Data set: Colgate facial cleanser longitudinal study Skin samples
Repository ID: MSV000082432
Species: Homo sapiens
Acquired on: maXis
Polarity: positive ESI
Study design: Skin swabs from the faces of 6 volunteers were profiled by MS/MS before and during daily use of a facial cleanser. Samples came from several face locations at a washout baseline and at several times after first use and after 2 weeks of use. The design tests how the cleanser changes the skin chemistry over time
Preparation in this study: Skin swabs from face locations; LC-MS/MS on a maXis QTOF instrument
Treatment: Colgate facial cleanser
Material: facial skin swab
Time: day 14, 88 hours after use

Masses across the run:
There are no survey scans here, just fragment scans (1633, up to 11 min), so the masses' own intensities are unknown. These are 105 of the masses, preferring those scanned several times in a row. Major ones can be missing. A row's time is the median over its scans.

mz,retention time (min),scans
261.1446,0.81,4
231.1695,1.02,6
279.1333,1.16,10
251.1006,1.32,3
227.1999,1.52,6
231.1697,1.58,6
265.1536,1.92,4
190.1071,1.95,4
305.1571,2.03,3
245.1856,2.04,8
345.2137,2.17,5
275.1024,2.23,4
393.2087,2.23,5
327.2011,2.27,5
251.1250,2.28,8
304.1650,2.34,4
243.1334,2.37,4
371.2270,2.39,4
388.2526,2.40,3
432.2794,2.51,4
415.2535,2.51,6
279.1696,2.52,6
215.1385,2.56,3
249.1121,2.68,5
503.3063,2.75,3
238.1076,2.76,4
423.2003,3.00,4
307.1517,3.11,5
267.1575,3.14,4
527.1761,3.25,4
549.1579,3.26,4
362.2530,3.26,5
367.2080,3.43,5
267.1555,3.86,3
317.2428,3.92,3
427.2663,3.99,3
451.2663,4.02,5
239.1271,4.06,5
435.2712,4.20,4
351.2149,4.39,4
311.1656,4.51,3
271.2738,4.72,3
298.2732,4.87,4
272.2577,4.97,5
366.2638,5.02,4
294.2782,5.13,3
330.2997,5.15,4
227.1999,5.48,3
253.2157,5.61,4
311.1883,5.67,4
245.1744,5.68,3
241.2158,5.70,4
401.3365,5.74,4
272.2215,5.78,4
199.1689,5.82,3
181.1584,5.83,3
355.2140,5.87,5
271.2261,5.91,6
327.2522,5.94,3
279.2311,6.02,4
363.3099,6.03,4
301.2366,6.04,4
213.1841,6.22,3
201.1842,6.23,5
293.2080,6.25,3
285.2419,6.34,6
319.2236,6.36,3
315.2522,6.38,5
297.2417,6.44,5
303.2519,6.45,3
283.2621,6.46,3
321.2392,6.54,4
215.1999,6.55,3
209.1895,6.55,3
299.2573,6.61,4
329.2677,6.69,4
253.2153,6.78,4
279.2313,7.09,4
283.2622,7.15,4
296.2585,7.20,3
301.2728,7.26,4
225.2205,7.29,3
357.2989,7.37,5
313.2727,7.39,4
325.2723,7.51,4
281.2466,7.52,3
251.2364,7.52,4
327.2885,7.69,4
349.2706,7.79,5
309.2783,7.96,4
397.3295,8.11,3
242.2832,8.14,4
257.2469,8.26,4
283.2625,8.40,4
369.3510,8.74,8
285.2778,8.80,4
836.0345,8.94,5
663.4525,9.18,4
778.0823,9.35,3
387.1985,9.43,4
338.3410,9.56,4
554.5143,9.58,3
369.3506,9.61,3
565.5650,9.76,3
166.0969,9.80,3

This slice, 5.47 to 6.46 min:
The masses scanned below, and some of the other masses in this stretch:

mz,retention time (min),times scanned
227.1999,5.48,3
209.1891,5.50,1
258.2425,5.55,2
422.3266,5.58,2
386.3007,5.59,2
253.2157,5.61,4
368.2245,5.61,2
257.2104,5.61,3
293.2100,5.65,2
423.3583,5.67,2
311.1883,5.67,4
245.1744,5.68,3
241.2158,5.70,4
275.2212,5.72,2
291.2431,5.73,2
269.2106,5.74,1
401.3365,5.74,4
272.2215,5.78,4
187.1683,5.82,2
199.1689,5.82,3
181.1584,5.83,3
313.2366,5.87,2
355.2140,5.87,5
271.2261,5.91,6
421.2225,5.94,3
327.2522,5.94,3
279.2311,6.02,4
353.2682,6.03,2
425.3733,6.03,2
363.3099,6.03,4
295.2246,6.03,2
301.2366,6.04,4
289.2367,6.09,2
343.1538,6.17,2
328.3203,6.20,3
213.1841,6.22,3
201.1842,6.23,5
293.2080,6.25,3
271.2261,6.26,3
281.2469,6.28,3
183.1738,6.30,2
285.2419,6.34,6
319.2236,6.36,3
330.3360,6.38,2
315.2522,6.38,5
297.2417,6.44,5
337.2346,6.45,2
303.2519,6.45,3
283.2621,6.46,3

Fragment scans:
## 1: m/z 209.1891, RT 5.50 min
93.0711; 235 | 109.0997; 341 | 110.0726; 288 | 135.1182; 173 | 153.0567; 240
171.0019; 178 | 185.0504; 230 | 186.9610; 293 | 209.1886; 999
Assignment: Tentative composition C14H25O+.

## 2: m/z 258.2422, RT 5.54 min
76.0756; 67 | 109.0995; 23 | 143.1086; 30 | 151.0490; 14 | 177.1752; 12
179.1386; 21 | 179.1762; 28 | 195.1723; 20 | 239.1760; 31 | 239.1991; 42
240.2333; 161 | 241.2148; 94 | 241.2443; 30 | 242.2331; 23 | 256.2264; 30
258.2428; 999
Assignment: Likely formula C15H31NO2 ([M+H]+, ion C15H32NO2+).
Chance of each structure for C15H31NO2 [M+H]+:
  NAE 13:0, CCCCCCCCCCCCC(=O)NCCO, p=35%
  Lauric isopropanolamide, CCCCCCCCCCCC(=O)NCC(C)O, p=8%
  none of these, p=57%
Fragment ions:
  m/z 258.2428 precursor
  m/z 241.2148 C15H29O2+ (loss of NH3)
  m/z 240.2333 C15H30NO+ (loss of H2O)
  m/z 76.0756 C3H10NO+

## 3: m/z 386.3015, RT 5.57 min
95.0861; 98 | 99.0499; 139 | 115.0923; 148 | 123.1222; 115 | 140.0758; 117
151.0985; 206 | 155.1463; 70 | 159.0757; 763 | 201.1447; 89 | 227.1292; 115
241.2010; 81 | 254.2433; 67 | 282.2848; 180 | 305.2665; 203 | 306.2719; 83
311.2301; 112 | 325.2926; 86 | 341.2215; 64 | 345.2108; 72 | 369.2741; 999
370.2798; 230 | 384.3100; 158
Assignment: Likely formula C20H39N3O4 ([M+H]+, ion C20H40N3O4+).
Fragment ions:
  m/z 369.2741 C20H37N2O4+ (loss of NH3)
  m/z 311.2301 C17H31N2O3+ (loss of C3H9NO)
  m/z 227.1292 C12H19O4+
  m/z 159.0757 C6H11N2O3+
  m/z 95.0861 C7H11+

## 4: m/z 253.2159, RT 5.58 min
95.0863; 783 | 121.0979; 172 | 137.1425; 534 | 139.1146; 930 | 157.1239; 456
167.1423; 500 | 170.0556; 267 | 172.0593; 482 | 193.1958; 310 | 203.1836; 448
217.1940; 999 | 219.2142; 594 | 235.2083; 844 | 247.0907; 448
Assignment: Likely formula C16H28O2 ([M+H]+, ion C16H29O2+).

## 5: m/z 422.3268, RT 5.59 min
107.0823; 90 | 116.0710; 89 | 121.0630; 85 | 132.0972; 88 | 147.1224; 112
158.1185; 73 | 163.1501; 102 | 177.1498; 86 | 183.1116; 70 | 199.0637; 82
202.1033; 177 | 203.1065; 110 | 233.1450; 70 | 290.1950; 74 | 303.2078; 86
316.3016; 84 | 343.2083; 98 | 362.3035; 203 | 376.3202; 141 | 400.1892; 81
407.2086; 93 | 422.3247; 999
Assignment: Tentative composition C25H44NO4+. This scan alone may not settle the call.

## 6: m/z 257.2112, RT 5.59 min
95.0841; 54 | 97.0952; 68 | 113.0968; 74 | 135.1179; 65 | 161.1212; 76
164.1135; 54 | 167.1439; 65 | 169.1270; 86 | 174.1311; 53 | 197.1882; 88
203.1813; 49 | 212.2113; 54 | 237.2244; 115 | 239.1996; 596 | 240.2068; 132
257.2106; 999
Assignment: Likely formula C15H28O3 ([M+H]+, ion C15H29O3+).
Chance of each structure for C15H28O3 [M+H]+:
  5-hydroxy-3-undecyloxolan-2-one, CCCCCCCCCCCC1CC(O)OC1=O, p=14%
  6-hydroxy-7-nonyloxepan-2-one, CCCCCCCCCC1OC(=O)CCCC1O, p=8%
  11-keto pentadecanoic acid, CCCCC(=O)CCCCCCCCCC(=O)O, p=4%
  none of these, p=74%
Fragment ions:
  m/z 257.2106 precursor
  m/z 239.1996 C15H27O2+ (loss of H2O)
  m/z 197.1882 C13H25O+ (loss of C2H4O2)
  m/z 167.1439 C11H19O+ (loss of C4H10O2)
  m/z 135.1179 C10H15+
  m/z 113.0968 C7H13O+
  m/z 95.0841 C7H11+

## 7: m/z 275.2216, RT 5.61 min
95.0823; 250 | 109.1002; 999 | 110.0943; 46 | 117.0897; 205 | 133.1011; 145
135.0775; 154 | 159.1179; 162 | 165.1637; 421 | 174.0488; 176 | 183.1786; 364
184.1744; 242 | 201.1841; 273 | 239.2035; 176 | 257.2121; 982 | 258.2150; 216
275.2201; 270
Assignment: Probably MG 12:0, C15H30O4, as [M+H]+.
Fragment ions:
  m/z 275.2201 precursor
  m/z 257.2121 C15H29O3+ (loss of H2O)
  m/z 201.1841 C12H25O2+ (loss of C3H6O2)
  m/z 165.1637 C12H21+
  m/z 159.1179 C12H15+
  m/z 133.1011 C10H13+
  m/z 117.0897 C6H13O2+
  m/z 109.1002 C8H13+

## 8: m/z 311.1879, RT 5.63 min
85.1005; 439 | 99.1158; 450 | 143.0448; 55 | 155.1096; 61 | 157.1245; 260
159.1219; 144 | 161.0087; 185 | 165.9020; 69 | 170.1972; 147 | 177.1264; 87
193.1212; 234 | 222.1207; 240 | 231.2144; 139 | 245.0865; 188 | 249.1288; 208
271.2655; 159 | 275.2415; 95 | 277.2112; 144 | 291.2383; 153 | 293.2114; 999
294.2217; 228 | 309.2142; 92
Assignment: Tentative composition C14H31O5S+. Some main peaks are unassigned, so the spectrum may be mixed.

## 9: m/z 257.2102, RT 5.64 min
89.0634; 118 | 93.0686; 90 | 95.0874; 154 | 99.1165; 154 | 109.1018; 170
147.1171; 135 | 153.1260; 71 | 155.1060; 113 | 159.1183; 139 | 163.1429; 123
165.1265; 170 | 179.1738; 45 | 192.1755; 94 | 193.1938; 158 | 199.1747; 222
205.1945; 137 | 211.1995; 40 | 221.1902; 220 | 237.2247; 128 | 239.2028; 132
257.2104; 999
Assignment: Tentative composition C15H29O3+.

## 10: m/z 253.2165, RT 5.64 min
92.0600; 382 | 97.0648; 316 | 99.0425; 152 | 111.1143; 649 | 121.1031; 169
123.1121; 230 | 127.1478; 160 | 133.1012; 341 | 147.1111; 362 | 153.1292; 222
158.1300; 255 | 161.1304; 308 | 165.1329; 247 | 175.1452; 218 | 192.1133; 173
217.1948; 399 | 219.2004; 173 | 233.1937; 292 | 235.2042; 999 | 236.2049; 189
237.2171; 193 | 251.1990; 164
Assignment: Losses from the precursor: 2 H2O to 217.1948. By mass alone: 127.1478 C9H19+.

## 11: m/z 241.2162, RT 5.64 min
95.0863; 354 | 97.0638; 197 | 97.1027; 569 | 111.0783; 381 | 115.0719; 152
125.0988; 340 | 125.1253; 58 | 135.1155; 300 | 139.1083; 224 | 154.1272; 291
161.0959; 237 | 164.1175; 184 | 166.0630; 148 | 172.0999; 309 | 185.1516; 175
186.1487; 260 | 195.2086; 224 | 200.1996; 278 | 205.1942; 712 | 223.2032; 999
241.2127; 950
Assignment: Losses from the precursor: 2 H2O to 205.1942. By mass alone: 95.0863 C7H11+.

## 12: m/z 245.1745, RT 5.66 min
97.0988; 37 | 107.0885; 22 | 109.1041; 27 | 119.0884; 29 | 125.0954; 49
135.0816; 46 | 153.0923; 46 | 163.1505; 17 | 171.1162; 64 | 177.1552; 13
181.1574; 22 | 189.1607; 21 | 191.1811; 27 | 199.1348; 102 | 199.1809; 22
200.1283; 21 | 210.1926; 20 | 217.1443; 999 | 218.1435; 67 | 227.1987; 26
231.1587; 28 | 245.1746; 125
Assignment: Likely formula C13H24O4 ([M+H]+, ion C13H25O4+). Class: Fatty Acyls. This scan alone may not settle the call.
Chance of each structure for C13H24O4 [M+H]+:
  Diethyl azelate, CCOC(=O)CCCCCCCC(=O)OCC, p=11%
  diethyl 2-hexylpropanedioate, CCCCCCC(C(=O)OCC)C(=O)OCC, p=5%
  none of these, p=84%
Fragment ions:
  m/z 245.1746 precursor
  m/z 217.1443 C11H21O4+ (loss of C2H4)
  m/z 125.0954 C8H13O+

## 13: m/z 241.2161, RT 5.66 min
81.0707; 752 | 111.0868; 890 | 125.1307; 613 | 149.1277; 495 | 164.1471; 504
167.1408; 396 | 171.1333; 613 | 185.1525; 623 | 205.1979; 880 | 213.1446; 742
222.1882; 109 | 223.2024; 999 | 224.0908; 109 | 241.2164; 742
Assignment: Likely formula C15H28O2 ([M+H]+, ion C15H29O2+).

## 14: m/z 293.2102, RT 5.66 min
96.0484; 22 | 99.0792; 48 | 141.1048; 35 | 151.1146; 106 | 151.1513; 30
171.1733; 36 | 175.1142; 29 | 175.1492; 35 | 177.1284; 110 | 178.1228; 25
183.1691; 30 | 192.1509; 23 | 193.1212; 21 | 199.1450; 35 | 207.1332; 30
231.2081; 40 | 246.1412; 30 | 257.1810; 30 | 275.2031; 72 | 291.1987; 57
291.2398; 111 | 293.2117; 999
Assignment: Tentative composition C18H29O3+. This scan alone may not settle the call.

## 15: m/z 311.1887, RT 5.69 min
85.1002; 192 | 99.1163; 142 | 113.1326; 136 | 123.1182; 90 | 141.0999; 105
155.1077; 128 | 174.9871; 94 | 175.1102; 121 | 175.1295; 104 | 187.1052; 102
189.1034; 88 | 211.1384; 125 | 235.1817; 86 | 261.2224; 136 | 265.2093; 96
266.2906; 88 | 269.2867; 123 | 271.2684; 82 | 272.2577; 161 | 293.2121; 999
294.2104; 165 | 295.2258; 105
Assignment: Tentative composition C14H31O5S+. Some main peaks are unassigned, so the spectrum may be mixed.

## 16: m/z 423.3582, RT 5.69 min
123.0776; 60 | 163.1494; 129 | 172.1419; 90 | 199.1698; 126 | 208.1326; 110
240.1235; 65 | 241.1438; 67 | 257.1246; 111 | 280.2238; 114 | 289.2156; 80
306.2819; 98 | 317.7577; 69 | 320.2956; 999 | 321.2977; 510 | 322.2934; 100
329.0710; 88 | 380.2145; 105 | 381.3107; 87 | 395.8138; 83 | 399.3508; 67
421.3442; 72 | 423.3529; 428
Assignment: Tentative composition C25H47N2O3+.
Fragment ions:
  m/z 423.3529 precursor
  m/z 381.3107 C22H41N2O3+ (loss of C3H6)
  m/z 320.2956 C21H38NO+
  m/z 208.1326 C12H18NO2+
  m/z 199.1698 C12H23O2+

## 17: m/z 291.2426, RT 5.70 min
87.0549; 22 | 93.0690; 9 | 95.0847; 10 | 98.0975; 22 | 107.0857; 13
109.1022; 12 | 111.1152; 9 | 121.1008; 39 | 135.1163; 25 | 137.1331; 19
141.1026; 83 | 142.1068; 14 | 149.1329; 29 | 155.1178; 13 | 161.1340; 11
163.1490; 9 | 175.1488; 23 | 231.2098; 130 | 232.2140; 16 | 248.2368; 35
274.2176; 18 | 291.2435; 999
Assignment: Likely formula C18H30N2O ([M+H]+, ion C18H31N2O+).
Fragment ions:
  m/z 291.2435 precursor
  m/z 274.2176 C18H28NO+ (loss of NH3)
  m/z 248.2368 C17H30N+ (loss of HNCO)
  m/z 231.2098 C17H27+ (loss of CH4N2O)
  m/z 175.1488 C13H19+
  m/z 163.1490 C12H19+
  m/z 155.1178 C8H15N2O+
  m/z 149.1329 C11H17+
  m/z 141.1026 C7H13N2O+
  m/z 137.1331 C10H17+
  m/z 135.1163 C10H15+
  m/z 121.1008 C9H13+
  m/z 109.1022 C8H13+
  m/z 107.0857 C8H11+
  m/z 98.0975 C6H12N+
  m/z 95.0847 C7H11+
  m/z 93.0690 C7H9+
  m/z 87.0549 C3H7N2O+

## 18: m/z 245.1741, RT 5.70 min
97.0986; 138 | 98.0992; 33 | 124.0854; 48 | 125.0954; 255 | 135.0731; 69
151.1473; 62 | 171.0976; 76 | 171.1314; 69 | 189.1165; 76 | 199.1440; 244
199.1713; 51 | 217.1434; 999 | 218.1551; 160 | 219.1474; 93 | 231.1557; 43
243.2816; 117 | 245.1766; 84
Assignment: [M+H]+ of C13H24O4; best candidate, uncertain: Diethyl azelate, CCOC(=O)CCCCCCCC(=O)OCC. Class: Fatty Acyls.
Chance of each structure for C13H24O4 [M+H]+:
  Diethyl azelate, CCOC(=O)CCCCCCCC(=O)OCC, p=56%
  diethyl 2,2-dipropylpropanedioate, CCCC(CCC)(C(=O)OCC)C(=O)OCC, p=13%
  none of these, p=31%
Fragment ions:
  m/z 245.1766 precursor
  m/z 217.1434 C11H21O4+ (loss of C2H4)
  m/z 151.1473 C11H19+ (loss of C2H6O4)
  m/z 125.0954 C8H13O+

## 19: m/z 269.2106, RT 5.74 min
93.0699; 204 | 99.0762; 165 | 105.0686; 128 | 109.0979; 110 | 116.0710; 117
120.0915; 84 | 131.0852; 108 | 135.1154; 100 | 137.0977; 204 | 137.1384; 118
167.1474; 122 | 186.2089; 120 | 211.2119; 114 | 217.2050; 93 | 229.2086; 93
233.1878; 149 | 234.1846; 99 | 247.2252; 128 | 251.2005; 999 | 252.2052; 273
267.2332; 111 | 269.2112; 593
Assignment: Ion formula C16H29O3+; adduct and structure open.
Fragment ions:
  m/z 269.2112 precursor
  m/z 251.2005 C16H27O2+ (loss of H2O)
  m/z 233.1878 C16H25O+ (loss of 2 H2O)
  m/z 135.1154 C10H15+
  m/z 131.0852 C10H11+
  m/z 105.0686 C8H9+
  m/z 93.0699 C7H9+

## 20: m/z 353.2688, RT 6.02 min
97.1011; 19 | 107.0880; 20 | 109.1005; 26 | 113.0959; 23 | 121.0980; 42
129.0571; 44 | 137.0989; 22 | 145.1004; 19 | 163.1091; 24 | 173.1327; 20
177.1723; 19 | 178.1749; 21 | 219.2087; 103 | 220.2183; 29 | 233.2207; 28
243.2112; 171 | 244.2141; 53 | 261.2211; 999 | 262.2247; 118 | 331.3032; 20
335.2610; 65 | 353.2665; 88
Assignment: Likely formula C21H36O4 ([M+H]+, ion C21H37O4+).
Fragment ions:
  m/z 353.2665 precursor
  m/z 261.2211 C18H29O+ (loss of C3H8O3)
  m/z 243.2112 C18H27+
  m/z 219.2087 C16H27+

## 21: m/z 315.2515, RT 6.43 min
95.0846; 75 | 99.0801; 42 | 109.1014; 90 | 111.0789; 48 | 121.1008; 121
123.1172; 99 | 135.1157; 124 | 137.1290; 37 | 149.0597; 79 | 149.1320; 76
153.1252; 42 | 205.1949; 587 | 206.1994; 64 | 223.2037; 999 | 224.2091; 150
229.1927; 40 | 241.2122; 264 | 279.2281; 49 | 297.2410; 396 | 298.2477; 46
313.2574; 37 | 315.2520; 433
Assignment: Ion formula C18H35O4+; adduct and structure open. Class: Glycerolipids.
Fragment ions:
  m/z 315.2520 precursor
  m/z 297.2410 C18H33O3+ (loss of H2O)
  m/z 223.2037 C15H27O+ (loss of C3H8O3)
  m/z 205.1949 C15H25+
  m/z 149.1320 C11H17+
  m/z 135.1157 C10H15+
  m/z 123.1172 C9H15+
  m/z 121.1008 C9H13+
  m/z 111.0789 C7H11O+
  m/z 109.1014 C8H13+
  m/z 99.0801 C6H11O+
  m/z 95.0846 C7H11+

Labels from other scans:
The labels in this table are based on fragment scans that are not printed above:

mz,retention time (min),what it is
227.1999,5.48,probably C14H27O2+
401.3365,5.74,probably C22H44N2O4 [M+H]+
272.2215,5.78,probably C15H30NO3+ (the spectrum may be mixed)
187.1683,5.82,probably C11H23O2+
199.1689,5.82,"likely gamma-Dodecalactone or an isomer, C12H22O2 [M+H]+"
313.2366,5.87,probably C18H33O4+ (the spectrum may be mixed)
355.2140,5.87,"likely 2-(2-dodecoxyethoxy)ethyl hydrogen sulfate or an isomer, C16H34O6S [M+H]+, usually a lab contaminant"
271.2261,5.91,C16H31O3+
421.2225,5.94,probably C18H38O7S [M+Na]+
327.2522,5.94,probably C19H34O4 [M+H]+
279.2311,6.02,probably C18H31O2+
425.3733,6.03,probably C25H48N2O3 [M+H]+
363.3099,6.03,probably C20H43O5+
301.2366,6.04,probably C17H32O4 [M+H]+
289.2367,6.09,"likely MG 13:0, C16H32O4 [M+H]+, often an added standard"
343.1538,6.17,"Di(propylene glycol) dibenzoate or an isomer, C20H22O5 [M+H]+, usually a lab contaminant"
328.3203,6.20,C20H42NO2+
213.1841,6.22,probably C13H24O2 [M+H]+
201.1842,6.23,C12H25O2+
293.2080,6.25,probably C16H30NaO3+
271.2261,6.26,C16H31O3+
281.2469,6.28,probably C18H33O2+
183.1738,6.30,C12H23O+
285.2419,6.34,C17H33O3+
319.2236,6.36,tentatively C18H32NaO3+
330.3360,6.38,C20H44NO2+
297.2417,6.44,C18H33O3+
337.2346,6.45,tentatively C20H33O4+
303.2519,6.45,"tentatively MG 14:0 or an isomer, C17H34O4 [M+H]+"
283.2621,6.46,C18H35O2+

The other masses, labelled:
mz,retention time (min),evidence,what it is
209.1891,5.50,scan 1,tentatively C14H25O+
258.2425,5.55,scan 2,probably C15H31NO2 [M+H]+
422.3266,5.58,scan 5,tentatively C25H44NO4+
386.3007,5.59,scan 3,probably C20H39N3O4 [M+H]+
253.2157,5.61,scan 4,probably C16H28O2 [M+H]+
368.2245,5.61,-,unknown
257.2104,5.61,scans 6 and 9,probably C15H28O3 [M+H]+
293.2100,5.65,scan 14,tentatively C18H29O3+
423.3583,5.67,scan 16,tentatively C25H47N2O3+
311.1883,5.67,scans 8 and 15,tentatively C14H31O5S+ (the spectrum may be mixed)
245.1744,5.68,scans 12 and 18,"tentatively Diethyl azelate, C13H24O4 [M+H]+, usually a lab contaminant"
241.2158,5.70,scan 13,probably C15H28O2 [M+H]+
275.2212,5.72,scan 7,"likely MG 12:0, C15H30O4 [M+H]+"
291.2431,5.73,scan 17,probably C18H30N2O [M+H]+
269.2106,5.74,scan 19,C16H29O3+
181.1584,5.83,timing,probably [M+H-H2O]+ of the molecule that gives 199.1689 (likely gamma-Dodecalactone or an isomer)
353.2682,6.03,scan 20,probably C21H36O4 [M+H]+
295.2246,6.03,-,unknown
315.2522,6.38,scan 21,C18H35O4+

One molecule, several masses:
- At 5.82 min, 2 masses probably come from one molecule, likely gamma-Dodecalactone or an isomer (C12H22O2): 199.1689 [M+H]+ and 181.1584 [M+H-H2O]+.